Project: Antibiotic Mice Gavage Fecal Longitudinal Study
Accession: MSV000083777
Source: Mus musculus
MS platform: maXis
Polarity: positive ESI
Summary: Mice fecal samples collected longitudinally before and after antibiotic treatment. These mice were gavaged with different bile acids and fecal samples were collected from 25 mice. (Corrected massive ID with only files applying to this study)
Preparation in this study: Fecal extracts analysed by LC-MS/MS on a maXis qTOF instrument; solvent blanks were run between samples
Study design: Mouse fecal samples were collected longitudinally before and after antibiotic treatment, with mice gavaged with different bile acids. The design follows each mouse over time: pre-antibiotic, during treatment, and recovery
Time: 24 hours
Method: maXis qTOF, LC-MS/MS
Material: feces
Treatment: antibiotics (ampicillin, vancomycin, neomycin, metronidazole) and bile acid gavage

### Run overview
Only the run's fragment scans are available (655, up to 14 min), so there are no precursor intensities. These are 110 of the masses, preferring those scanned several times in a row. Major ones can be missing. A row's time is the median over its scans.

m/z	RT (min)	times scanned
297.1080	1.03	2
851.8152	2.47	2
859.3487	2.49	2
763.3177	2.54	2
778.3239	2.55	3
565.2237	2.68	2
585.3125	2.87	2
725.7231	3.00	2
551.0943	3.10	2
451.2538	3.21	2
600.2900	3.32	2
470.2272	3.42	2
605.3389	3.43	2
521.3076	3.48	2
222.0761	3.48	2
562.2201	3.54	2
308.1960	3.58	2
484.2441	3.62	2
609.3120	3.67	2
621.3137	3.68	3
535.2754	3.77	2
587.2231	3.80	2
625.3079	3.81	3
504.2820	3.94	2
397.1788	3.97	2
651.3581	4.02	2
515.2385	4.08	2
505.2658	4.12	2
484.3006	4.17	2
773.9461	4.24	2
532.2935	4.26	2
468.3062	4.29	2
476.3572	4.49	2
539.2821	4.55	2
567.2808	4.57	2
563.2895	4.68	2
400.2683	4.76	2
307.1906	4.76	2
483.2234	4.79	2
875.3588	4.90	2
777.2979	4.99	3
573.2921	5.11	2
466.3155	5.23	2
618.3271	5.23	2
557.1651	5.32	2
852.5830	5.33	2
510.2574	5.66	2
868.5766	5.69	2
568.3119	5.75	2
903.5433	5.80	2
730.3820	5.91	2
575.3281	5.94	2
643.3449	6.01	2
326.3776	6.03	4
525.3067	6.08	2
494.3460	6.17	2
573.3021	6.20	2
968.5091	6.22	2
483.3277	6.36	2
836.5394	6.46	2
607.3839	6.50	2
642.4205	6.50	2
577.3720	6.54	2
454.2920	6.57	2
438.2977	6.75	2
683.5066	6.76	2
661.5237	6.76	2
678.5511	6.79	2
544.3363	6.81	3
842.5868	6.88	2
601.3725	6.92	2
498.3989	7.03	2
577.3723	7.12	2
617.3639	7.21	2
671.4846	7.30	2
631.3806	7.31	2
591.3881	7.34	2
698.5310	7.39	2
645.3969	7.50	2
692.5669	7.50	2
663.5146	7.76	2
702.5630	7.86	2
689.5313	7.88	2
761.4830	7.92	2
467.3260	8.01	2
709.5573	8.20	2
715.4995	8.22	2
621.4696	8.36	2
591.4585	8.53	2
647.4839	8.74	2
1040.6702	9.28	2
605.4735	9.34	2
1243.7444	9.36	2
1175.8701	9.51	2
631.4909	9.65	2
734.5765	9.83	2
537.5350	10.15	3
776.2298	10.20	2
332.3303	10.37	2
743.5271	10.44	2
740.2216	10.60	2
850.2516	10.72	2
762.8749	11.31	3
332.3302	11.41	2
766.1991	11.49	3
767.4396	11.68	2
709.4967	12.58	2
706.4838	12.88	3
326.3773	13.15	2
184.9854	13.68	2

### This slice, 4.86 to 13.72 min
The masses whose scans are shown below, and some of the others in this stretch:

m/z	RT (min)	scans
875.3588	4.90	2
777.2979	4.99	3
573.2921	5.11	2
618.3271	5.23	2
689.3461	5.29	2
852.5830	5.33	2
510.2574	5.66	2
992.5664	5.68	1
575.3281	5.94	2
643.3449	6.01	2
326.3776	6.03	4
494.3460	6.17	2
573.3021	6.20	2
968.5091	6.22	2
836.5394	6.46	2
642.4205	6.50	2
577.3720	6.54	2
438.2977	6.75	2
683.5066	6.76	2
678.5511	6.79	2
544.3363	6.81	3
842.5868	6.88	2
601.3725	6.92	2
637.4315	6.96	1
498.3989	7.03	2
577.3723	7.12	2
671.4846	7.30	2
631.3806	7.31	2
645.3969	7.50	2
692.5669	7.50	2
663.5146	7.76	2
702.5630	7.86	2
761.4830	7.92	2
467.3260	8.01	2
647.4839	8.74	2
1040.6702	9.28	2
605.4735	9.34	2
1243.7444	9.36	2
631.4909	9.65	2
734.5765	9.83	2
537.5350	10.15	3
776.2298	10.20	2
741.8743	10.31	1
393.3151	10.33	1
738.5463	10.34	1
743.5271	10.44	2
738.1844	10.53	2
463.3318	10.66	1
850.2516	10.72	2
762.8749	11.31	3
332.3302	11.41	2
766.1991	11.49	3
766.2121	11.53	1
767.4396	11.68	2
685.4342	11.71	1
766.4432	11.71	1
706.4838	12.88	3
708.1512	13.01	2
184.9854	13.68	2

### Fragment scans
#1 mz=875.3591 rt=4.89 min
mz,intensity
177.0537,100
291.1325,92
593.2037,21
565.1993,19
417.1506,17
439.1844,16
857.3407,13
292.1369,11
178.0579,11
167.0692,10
Tentative composition C46H55N2O15+.
Peaks:
  167.0692 C9H11O3+
  177.0537 C10H9O3+
  291.1325 C15H19N2O4+
  417.1506 C17H25N2O10+
  439.1844 C24H27N2O6+

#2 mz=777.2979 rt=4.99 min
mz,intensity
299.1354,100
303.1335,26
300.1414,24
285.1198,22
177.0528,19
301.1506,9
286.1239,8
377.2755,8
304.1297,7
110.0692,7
C39H45N4O13+; most likely C39H44N4O13 as [M+H]+. No structure assigned. Likely class: Tetrapyrroles and derivatives. This scan alone may not settle the call.
Peaks:
  177.0528 C8H7N3O2+•
  285.1198 C11H17N4O5+
  299.1354 C12H19N4O5+
  301.1506 C12H21N4O5+
  303.1335 C16H19N2O4+
  304.1297 C15H18N3O4+

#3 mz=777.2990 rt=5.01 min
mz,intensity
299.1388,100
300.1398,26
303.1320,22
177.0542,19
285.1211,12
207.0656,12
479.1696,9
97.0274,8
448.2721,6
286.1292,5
C39H45N4O13+; most likely C39H44N4O13 as [M+H]+. No structure assigned. This scan alone may not settle the call.
Peaks:
  97.0274 C5H5O2+
  177.0542 C10H9O3+
  285.1211 C13H19NO6+•
  286.1292 C13H20NO6+
  299.1388 C17H19N2O3+
  303.1320 C13H21NO7+•

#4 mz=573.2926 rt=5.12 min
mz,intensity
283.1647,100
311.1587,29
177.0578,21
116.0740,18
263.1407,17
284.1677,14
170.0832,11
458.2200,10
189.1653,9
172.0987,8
Tentative composition C29H41N4O8+. This scan alone may not settle the call.
Peaks:
  170.0832 C11H10N2+•
  177.0578 C13H7N+•
  263.1407 C17H17N3+•
  283.1647 C14H23N2O4+
  311.1587 C15H23N2O5+

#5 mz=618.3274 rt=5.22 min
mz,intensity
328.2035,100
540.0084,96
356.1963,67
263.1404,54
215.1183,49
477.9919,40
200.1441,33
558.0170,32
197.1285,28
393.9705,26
No confident formula. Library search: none.

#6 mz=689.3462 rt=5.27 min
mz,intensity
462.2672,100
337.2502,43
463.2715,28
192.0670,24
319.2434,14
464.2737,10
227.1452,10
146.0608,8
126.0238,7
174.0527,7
Tentative composition C36H53N2O9S+.
Peaks:
  146.0608 C9H8NO+
  192.0670 C13H8N2+•
  227.1452 C13H23OS+
  319.2434 C21H35S+
  337.2502 C16H37N2O3S+
Ranked candidates for C36H52N2O9S [M+H]+:
  CC(CCC(=O)NCCS(=O)(=O)O)C1CCC2C3C(O)CC4CC(OC(=O)CC5C(=O)Nc6ccccc65)CCC4(C)C3CC(O)C12C (in silico) (0.16)
  other (0.84)

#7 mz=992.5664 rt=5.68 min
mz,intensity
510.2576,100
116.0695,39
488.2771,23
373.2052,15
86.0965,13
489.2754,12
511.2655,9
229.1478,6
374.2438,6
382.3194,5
C52H78N7O12+; most likely C26H37N3O6 as [2M+NH4]+. No structure assigned. Another ion of the same compound would help confirm this.
Peaks:
  86.0965 C5H12N+
  374.2438 C21H32N3O3+
  382.3194 C25H40N3+

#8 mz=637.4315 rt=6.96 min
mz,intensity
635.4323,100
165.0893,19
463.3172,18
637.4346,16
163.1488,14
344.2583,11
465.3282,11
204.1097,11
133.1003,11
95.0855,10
By mass alone: 133.1003 C10H13+, 95.0855 C7H11+. No confident formula. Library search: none.

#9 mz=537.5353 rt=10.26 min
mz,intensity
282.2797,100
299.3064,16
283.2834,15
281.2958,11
[M+H]+ of C34H68N2O2; a weak lead is N-[2-(hexadecanoylamino)ethyl]hexadecanamide, CCCCCCCCCCCCCCCC(=O)NCCNC(=O)CCCCCCCCCCCCCCC or something close to it. Likely class: Fatty Acyls.
Peaks:
  281.2958 C18H37N2+
  282.2797 C18H36NO+
  299.3064 C18H39N2O+

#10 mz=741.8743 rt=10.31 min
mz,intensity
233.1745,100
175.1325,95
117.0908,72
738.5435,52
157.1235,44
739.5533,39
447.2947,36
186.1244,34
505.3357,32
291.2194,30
By mass alone: 117.0908 C6H13O2+. No confident formula. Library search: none.

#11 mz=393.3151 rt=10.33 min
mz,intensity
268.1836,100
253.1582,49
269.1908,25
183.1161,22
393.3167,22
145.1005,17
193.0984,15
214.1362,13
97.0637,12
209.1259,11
Tentative composition C28H41O+.

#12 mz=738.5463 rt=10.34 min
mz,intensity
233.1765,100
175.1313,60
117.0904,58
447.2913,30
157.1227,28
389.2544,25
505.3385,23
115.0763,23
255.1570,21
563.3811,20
Likely the lipid HexCer 34:1;O3 (C40H77NO9, [M+Na]+). Another ion of the same compound would help confirm this.
Peaks:
  117.0904 C6H13O2+
  157.1227 C9H17O2+
  233.1765 C15H23NO+•
  255.1570 C12H24NaO4+
  389.2544 C20H37O7+
  447.2913 C21H44NaO8+
  505.3385 C26H49O9+

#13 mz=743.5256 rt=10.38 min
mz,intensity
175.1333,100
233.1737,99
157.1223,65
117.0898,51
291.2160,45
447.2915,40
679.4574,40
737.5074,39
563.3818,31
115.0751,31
By mass alone: 157.1223 C9H17O2+, 115.0751 C6H11O2+. No confident formula. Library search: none.

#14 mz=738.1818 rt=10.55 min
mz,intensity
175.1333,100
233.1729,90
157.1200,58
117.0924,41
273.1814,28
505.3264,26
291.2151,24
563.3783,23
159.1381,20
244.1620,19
By mass alone: 159.1381 C9H19O2+. No confident formula. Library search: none.

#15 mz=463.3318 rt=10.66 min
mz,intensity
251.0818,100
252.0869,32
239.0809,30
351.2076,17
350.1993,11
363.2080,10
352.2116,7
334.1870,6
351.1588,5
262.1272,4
C30H43N2O2+; most likely C30H42N2O2 as [M+H]+. No structure assigned. Likely class: Anthracenes. This scan alone may not settle the call.
Peaks:
  239.0809 C14H11N2O2+
  251.0818 C15H11N2O2+
  350.1993 C22H26N2O2+•
  351.2076 C22H27N2O2+
  363.2080 C23H27N2O2+
Ranked candidates for C30H42N2O2 [M+H]+:
  1,4-bis(2-ethylhexylamino)anthracene-9,10-dione, CCCCC(CC)CNc1ccc(NCC(CC)CCCC)c2c1C(=O)c1ccccc1C2=O (0.15)
  1,4-bis(octylamino)anthracene-9,10-dione, CCCCCCCCNc1ccc(NCCCCCCCC)c2c1C(=O)c1ccccc1C2=O (0.12)
  other (0.73)

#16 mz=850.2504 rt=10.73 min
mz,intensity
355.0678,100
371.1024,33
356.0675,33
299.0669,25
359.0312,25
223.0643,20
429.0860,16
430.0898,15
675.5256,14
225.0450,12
Likely siloxane background ion.

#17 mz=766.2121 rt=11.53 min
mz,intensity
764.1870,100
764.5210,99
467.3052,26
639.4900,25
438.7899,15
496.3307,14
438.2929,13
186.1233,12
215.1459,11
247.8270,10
No confident formula. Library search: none.

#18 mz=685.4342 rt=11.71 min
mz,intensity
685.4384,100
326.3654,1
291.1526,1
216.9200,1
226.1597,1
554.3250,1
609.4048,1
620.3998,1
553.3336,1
Tentative composition C42H63NaO4P+. Another ion of the same compound would help confirm this.

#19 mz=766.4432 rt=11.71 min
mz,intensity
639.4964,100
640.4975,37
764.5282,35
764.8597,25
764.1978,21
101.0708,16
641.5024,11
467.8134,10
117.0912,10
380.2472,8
By mass alone: 117.0912 C6H13O2+, 101.0708 C4H9N2O+. No confident formula. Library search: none.

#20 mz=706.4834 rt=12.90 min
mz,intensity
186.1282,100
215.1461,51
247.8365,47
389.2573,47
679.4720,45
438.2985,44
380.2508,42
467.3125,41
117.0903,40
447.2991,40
Mass differences fit HCN to 679.4720. No confident formula. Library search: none.

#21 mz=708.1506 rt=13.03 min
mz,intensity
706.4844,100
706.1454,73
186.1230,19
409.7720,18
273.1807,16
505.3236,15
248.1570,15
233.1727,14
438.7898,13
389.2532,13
No confident formula. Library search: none.

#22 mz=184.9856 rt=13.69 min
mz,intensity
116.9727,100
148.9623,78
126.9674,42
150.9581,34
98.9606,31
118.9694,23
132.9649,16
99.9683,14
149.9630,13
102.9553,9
Likely inorganic or metal-containing ion.

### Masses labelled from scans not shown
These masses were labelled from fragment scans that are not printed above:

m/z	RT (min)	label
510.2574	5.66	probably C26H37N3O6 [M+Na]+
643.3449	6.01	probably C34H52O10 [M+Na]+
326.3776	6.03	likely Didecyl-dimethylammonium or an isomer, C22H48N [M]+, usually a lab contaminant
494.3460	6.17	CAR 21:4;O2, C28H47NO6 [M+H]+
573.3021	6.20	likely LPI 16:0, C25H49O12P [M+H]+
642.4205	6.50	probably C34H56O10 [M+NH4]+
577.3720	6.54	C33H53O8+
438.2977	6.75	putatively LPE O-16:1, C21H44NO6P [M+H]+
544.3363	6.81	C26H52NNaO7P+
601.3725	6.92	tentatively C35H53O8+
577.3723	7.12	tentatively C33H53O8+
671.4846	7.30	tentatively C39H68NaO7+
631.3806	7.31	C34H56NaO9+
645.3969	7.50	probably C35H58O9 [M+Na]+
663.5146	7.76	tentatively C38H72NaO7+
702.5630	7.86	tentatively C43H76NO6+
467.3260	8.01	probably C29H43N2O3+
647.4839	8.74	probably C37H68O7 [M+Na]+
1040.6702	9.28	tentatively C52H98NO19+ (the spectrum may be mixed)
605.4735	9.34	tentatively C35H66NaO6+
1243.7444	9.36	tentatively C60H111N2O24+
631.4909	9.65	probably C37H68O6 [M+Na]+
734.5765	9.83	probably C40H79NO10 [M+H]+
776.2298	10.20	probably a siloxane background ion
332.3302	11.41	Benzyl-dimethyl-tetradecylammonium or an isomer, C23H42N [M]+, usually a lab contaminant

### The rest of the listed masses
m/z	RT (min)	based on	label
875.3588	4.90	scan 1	tentatively C46H55N2O15+
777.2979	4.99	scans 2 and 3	probably C39H44N4O13 [M+H]+
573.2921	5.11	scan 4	tentatively C29H41N4O8+
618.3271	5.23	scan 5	unlabelled
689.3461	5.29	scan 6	tentatively C36H53N2O9S+
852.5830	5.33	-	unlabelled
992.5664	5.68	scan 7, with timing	probably [2M+NH4]+ of the molecule that gives 510.2574 (C26H37N3O6)
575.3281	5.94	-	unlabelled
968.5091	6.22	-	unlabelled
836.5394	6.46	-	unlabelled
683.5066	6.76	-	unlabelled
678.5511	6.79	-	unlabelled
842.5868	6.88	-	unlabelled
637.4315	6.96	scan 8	unlabelled
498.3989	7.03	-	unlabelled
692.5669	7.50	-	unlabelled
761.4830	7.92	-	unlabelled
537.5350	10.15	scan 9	tentatively N-[2-(hexadecanoylamino)ethyl]hexadecanamide or an isomer, C34H68N2O2 [M+H]+, usually a lab contaminant
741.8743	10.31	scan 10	unlabelled
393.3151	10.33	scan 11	tentatively C28H41O+
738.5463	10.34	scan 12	likely HexCer 34:1;O3, C40H77NO9 [M+Na]+
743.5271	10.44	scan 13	unlabelled
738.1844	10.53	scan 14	unlabelled
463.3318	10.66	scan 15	probably C30H42N2O2 [M+H]+
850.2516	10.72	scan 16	probably a siloxane background ion
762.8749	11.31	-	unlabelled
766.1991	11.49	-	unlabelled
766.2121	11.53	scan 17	unlabelled
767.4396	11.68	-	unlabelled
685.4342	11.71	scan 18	tentatively C42H63NaO4P+
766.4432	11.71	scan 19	unlabelled
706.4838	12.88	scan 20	unlabelled
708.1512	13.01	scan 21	unlabelled
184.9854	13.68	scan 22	probably an inorganic or metal-containing ion

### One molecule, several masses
- At 5.66 min, 2 masses probably come from one molecule, C26H37N3O6: 510.2574 [M+Na]+ and 992.5664 [2M+NH4]+.